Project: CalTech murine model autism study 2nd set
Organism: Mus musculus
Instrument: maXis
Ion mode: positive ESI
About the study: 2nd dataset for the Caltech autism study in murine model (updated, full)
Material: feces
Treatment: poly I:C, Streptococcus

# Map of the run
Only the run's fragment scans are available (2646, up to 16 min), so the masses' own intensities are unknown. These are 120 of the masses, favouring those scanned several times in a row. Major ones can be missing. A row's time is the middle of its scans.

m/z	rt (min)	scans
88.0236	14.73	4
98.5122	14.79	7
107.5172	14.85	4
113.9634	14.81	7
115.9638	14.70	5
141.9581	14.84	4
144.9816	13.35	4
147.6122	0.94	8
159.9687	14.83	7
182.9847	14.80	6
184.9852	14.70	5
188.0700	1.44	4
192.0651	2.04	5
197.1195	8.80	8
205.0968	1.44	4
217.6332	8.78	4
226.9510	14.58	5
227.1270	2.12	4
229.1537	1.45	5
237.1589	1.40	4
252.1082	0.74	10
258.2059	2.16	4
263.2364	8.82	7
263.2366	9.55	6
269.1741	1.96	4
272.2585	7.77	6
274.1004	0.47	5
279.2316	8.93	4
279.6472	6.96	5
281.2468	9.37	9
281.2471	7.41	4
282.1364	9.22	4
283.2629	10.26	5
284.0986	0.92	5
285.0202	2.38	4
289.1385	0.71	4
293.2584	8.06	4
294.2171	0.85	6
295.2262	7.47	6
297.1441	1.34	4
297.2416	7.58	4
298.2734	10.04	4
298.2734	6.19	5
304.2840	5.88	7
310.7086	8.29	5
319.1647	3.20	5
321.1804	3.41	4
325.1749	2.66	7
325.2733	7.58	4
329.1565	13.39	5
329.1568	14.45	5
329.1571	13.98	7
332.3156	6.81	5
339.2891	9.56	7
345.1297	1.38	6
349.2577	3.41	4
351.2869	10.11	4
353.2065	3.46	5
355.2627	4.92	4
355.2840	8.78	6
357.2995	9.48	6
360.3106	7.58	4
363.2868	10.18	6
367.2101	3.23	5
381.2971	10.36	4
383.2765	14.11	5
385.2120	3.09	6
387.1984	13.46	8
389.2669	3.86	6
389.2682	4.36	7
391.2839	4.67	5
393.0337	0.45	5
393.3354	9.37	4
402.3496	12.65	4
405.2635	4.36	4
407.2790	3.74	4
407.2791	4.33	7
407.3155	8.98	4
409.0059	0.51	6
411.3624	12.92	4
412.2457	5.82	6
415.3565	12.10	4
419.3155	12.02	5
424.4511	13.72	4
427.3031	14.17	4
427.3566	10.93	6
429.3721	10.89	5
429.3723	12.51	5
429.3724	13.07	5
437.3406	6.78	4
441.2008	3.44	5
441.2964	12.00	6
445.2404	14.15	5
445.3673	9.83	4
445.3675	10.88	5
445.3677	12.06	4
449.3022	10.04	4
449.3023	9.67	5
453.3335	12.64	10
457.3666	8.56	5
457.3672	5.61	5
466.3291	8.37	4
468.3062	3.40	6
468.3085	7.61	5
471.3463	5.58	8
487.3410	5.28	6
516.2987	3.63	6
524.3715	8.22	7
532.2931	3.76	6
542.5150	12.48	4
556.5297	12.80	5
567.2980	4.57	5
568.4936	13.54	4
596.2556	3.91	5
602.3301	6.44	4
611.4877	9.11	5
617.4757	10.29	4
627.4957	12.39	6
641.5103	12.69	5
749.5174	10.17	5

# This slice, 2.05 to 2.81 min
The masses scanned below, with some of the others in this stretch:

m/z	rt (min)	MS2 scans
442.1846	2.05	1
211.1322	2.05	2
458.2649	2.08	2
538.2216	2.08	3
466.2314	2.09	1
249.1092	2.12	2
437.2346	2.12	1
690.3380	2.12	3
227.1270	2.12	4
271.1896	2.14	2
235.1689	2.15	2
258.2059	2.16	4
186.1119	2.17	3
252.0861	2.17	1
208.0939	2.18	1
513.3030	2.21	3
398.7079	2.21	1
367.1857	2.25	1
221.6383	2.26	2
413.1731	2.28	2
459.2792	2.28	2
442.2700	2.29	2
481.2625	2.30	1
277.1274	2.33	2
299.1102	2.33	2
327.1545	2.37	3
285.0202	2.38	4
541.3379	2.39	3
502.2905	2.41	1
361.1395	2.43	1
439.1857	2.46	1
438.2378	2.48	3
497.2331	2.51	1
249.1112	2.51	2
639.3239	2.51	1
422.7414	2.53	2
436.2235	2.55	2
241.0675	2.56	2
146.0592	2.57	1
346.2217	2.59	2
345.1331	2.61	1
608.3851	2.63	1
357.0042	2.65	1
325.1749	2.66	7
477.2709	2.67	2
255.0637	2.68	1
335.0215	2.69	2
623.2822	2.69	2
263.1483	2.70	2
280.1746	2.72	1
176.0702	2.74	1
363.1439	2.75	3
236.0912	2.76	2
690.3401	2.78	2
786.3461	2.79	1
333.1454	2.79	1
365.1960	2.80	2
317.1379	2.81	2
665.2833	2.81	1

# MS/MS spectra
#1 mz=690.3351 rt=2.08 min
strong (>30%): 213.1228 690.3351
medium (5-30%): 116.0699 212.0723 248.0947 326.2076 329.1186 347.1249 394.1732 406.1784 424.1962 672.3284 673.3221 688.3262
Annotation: Best formula C37H42F3N7O3 as [M+H]+; not identified further.
Peaks: 690.3351: C37H43F3N7O3+ precursor | 672.3284: C37H41F3N7O2+ (loss of H2O) | 329.1186: C20H14FN4+ | 213.1228: C10H17N2O3+ | 212.0723: C10H11FNO3+ | 116.0699: C5H10NO2+

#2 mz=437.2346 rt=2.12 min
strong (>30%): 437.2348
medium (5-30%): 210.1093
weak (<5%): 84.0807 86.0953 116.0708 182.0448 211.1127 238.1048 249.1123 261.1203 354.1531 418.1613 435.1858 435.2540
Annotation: Best ion formula, uncertain: C18H38NaO10+. This ion alone may not settle the call.

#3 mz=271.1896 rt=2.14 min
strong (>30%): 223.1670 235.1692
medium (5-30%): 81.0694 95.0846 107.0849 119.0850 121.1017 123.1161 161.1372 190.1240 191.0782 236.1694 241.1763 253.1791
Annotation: The ion is C15H27O4+. This ion alone may not settle the call.
Peaks: 253.1791: C15H25O3+ (loss of H2O) | 235.1692: C15H23O2+ (loss of 2 H2O) | 123.1161: C9H15+ | 121.1017: C9H13+ | 119.0850: C9H11+ | 107.0849: C8H11+ | 95.0846: C7H11+ | 81.0694: C6H9+

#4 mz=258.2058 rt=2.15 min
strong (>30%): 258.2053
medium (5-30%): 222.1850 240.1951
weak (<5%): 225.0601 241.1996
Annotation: Ion C14H28NO3+, likely [M+H]+ of C14H27NO3; structure open.
Candidates for C14H27NO3 [M+H]+, with the chance of each: 21% CC1NC(CCCCCCCC(=O)O)CCC1O | 79% something else
Peaks: 258.2053: C14H28NO3+ precursor | 240.1951: C14H26NO2+ (loss of H2O) | 222.1850: C14H24NO+ (loss of 2 H2O)

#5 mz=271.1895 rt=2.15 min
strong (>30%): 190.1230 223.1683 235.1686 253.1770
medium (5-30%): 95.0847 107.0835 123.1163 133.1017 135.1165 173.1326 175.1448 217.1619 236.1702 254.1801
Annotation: The ion is C15H27O4+. This ion alone may not settle the call.
Peaks: 235.1686: C15H23O2+ (loss of 2 H2O) | 223.1683: C14H23O2+ (loss of CH4O2) | 173.1326: C13H17+ | 135.1165: C10H15+ | 133.1017: C10H13+ | 123.1163: C9H15+ | 95.0847: C7H11+

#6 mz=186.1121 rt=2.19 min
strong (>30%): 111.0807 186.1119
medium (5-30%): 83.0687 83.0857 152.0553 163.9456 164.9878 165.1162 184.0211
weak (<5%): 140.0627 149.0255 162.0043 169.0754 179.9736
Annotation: The ion is C9H16NO3+. Class: Carboxylic acids and derivatives.
Peaks: 186.1119: C9H16NO3+ precursor | 111.0807: C7H11O+ (loss of C2H5NO2) | 83.0857: C6H11+

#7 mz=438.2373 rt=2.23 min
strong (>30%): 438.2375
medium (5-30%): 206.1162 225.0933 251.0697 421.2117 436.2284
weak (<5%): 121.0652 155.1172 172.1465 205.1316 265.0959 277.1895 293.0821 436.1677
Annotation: Best ion formula, uncertain: C25H32N3O4+. This scan alone may not settle the call.

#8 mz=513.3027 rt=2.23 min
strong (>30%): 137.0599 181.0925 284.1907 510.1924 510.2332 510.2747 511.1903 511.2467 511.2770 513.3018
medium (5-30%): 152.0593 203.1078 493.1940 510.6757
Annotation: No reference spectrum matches. No confident formula. Small ions: 137.0599 C8H9O2+.

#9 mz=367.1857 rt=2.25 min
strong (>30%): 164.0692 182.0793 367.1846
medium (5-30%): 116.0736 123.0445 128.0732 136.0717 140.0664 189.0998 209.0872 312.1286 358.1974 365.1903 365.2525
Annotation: Best ion formula, uncertain: C18H27N2O6+.

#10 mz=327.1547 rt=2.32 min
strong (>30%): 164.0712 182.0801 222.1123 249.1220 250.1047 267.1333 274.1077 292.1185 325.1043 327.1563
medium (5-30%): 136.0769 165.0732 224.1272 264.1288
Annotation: The ion is C15H23N2O6+.
Peaks: 327.1563: C15H23N2O6+ precursor | 292.1185: C15H18NO5+ (loss of H2O + NH3) | 274.1077: C15H16NO4+ (loss of 2 H2O + NH3) | 267.1333: C13H19N2O4+ (loss of C2H4O2) | 249.1220: C13H17N2O3+ (loss of C2H6O3) | 224.1272: C12H18NO3+ | 222.1123: C12H16NO3+ | 182.0801: C9H12NO3+ | 164.0712: C9H10NO2+

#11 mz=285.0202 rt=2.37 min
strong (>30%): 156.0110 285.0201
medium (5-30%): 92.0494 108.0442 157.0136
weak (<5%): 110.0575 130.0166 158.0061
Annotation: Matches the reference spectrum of Sulfachloropyridazine. Formula C10H9ClN4O2S, ion [M+H]+, structure c1cc(Cl)nnc1NS(=O)(=O)c1ccc(N)cc1. Alternative with the same formula: Sulfaclozine (Nc1ccc(S(=O)(=O)Nc2cncc(Cl)n2)cc1).
Peaks: 285.0201: C10H10ClN4O2S+ precursor | 156.0110: C6H6NO2S+ | 130.0166: C4H5ClN3+ | 108.0442: C6H6NO+ | 92.0494: C6H6N+

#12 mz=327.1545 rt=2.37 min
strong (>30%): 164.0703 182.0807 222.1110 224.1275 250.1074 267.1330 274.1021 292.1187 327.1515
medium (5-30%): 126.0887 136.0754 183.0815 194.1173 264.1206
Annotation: The ion is C15H23N2O6+.
Peaks: 327.1515: C15H23N2O6+ precursor | 292.1187: C15H18NO5+ (loss of H2O + NH3) | 267.1330: C13H19N2O4+ (loss of C2H4O2) | 250.1074: C13H16NO4+ (loss of C2H7NO2) | 224.1275: C12H18NO3+ | 194.1173: C11H16NO2+ | 182.0807: C9H12NO3+ | 164.0703: C9H10NO2+ | 136.0754: C8H10NO+

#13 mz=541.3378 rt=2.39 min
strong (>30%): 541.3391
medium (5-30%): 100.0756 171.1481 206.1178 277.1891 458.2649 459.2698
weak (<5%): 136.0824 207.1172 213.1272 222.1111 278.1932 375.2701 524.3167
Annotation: Best ion formula, uncertain: C30H45N4O5+. This spectrum alone may not be enough to confirm it.
Peaks: 541.3391: C30H45N4O5+ precursor | 458.2649: C25H36N3O5+ (loss of C5H9N) | 222.1111: C10H14N4O2+• | 213.1272: C15H17O+ | 207.1172: C16H15+ | 206.1178: C12H16NO2+ | 171.1481: C9H19N2O+ | 100.0756: C5H10NO+

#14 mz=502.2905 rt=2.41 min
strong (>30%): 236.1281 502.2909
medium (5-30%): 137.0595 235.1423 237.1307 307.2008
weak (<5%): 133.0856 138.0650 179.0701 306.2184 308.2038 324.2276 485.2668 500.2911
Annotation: Ion C27H40N3O6+, likely [M+H]+ of C27H39N3O6; structure open. Class: Phenols.
Candidates for C27H39N3O6 [M+H]+, with the chance of each: 20% COc1cc(CCC(=O)NCCCCNCCCNC(=O)CCc2ccc(O)c(OC)c2)ccc1O (in silico) | 4% COc1ccc(CCC(=O)NCCCCNCCCNC(=O)CCc2ccc(OC)c(O)c2)cc1O (in silico) | 76% something else
Peaks: 502.2909: C27H40N3O6+ precursor | 324.2276: C17H30N3O3+ | 307.2008: C17H27N2O3+ | 236.1281: C13H18NO3+ | 179.0701: C10H11O3+ | 137.0595: C8H9O2+

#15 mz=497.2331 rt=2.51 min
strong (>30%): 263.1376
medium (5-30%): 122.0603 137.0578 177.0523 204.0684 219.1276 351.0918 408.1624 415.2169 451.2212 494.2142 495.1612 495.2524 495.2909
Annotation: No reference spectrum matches. No confident formula. Small ions: 122.0603 C7H8NO+.

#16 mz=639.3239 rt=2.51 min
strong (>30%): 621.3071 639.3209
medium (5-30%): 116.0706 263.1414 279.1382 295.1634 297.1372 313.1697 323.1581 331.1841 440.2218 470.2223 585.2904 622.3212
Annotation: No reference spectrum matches. No confident formula. Mass differences fit 3 H2O to 585.2904. Small ions: 116.0706 C5H10NO2+.

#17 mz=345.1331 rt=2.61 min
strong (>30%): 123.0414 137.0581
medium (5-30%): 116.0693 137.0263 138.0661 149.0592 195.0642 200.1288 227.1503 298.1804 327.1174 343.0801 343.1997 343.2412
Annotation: Best ion formula, uncertain: C19H21O6+. Much of the strong signal is not assigned to this ion.

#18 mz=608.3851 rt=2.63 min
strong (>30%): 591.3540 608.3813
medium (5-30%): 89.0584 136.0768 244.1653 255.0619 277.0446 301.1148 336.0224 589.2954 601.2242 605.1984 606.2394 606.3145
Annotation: Best ion formula, uncertain: C26H58NO14+. This scan alone may not settle the call.

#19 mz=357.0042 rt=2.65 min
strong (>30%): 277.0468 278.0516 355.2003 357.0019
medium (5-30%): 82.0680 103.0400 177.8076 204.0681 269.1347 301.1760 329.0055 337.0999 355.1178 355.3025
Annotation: Best ion formula, uncertain: C15H10NaO7S+. This ion alone may not settle the call. Much of the strong signal is not assigned to this ion.

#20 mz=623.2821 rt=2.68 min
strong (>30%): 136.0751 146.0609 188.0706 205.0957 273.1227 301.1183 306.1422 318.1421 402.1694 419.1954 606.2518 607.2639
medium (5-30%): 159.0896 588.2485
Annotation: Best ion formula, uncertain: C31H39N6O8+.
Peaks: 607.2639: C31H37N5O8+• | 419.1954: C25H27N2O4+ | 402.1694: C25H24NO4+ | 273.1227: C15H17N2O3+ | 205.0957: C9H11N5O+• | 188.0706: C11H10NO2+ | 136.0751: C8H10NO+

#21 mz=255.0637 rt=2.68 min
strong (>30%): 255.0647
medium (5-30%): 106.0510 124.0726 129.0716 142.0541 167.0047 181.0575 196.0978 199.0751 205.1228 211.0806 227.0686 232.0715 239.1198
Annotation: Best ion formula, uncertain: C15H11O4+. This scan alone may not settle the call.

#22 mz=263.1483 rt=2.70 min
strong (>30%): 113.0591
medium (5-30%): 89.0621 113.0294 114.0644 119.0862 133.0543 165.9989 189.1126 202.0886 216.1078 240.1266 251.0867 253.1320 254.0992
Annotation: Best ion formula, uncertain: C12H23O6+.
Peaks: 189.1126: C9H17O4+ (loss of C3H6O2) | 119.0862: C9H11+ | 113.0591: C6H9O2+

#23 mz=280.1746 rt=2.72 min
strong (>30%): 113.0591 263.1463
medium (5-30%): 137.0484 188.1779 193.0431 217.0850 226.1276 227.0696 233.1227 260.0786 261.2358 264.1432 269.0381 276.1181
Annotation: Best ion formula, uncertain: C12H26NO6+. This ion alone may not settle the call.
Peaks: 264.1432: C11H22NO6+ (loss of CH4) | 226.1276: C8H20NO6+ (loss of C4H6) | 113.0591: C6H9O2+

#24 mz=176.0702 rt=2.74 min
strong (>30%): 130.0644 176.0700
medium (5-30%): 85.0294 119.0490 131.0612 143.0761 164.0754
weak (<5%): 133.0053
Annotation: Ion C10H10NO2+, likely [M+H]+ of C10H9NO2; structure open.
Candidates for C10H9NO2 [M+H]+, with the chance of each: 34% Indole-3-acetic acid, O=C(O)Cc1c[nH]c2ccccc12 | 66% something else
Peaks: 176.0700: C10H10NO2+ precursor | 130.0644: C9H8N+ (loss of CH2O2) | 119.0490: C8H7O+ (loss of C2H3NO)

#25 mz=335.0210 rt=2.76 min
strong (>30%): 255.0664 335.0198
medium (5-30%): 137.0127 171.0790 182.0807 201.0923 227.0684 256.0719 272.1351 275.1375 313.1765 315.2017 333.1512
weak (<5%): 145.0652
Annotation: Best ion formula, uncertain: C15H11O7S+. This scan alone may not settle the call.

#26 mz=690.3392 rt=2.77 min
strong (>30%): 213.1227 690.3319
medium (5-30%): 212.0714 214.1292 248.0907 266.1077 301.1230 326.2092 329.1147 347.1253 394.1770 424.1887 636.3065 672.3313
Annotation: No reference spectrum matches. No confident formula. Mass differences fit 3 H2O to 636.3065.

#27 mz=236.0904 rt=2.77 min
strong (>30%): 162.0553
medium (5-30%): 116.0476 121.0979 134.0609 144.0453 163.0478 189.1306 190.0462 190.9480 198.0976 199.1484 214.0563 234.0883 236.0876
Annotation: The ion is C12H14NO4+. This scan alone may not settle the call.

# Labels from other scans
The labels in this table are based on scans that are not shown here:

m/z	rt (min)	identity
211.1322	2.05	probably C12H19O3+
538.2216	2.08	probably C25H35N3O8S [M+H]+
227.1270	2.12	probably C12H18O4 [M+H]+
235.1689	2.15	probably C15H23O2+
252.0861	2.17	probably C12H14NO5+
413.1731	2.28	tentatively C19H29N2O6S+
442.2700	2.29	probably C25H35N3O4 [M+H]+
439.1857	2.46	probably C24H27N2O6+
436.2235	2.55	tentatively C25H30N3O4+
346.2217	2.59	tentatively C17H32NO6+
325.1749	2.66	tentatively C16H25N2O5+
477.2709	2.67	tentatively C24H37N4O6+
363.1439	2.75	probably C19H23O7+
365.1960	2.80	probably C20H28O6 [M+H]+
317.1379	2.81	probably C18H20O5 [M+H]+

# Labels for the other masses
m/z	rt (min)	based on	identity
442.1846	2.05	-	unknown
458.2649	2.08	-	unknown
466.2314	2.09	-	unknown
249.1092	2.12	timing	probably [M+Na]+ of the molecule that gives 227.1270 (C12H18O4)
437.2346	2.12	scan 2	tentatively C18H38NaO10+
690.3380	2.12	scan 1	probably C37H42F3N7O3 [M+H]+
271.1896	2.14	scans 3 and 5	probably C15H27O4+
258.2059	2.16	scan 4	probably C14H27NO3 [M+H]+
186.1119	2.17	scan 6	C9H16NO3+
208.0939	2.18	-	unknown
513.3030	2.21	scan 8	unknown
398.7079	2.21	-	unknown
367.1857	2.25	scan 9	tentatively C18H27N2O6+
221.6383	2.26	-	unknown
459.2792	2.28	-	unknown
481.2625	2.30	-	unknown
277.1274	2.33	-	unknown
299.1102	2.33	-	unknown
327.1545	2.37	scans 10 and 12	C15H23N2O6+
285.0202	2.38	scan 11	putatively Sulfachloropyridazine or an isomer, C10H9ClN4O2S [M+H]+, often an added standard
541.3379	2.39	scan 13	tentatively C30H45N4O5+
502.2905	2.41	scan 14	probably C27H39N3O6 [M+H]+
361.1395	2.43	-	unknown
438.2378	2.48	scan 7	tentatively C25H32N3O4+
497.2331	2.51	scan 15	unknown
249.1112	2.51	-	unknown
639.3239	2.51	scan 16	unknown
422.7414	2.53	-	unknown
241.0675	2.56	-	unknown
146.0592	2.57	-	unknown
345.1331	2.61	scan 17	tentatively C19H21O6+ (the spectrum may be mixed)
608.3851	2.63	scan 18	tentatively C26H58NO14+
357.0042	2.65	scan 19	tentatively C15H10NaO7S+ (the spectrum may be mixed)
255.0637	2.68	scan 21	tentatively C15H11O4+
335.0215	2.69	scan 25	tentatively C15H11O7S+
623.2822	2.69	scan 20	tentatively C31H39N6O8+
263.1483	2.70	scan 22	tentatively C12H23O6+
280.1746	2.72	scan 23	tentatively C12H26NO6+
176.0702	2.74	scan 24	probably C10H9NO2 [M+H]+
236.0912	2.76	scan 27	probably C12H14NO4+
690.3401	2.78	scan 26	unknown
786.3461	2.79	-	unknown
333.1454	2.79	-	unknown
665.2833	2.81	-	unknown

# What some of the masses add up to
- At 2.12 min, 2 masses probably come from one molecule, C12H18O4: 227.1270 [M+H]+ and 249.1092 [M+Na]+.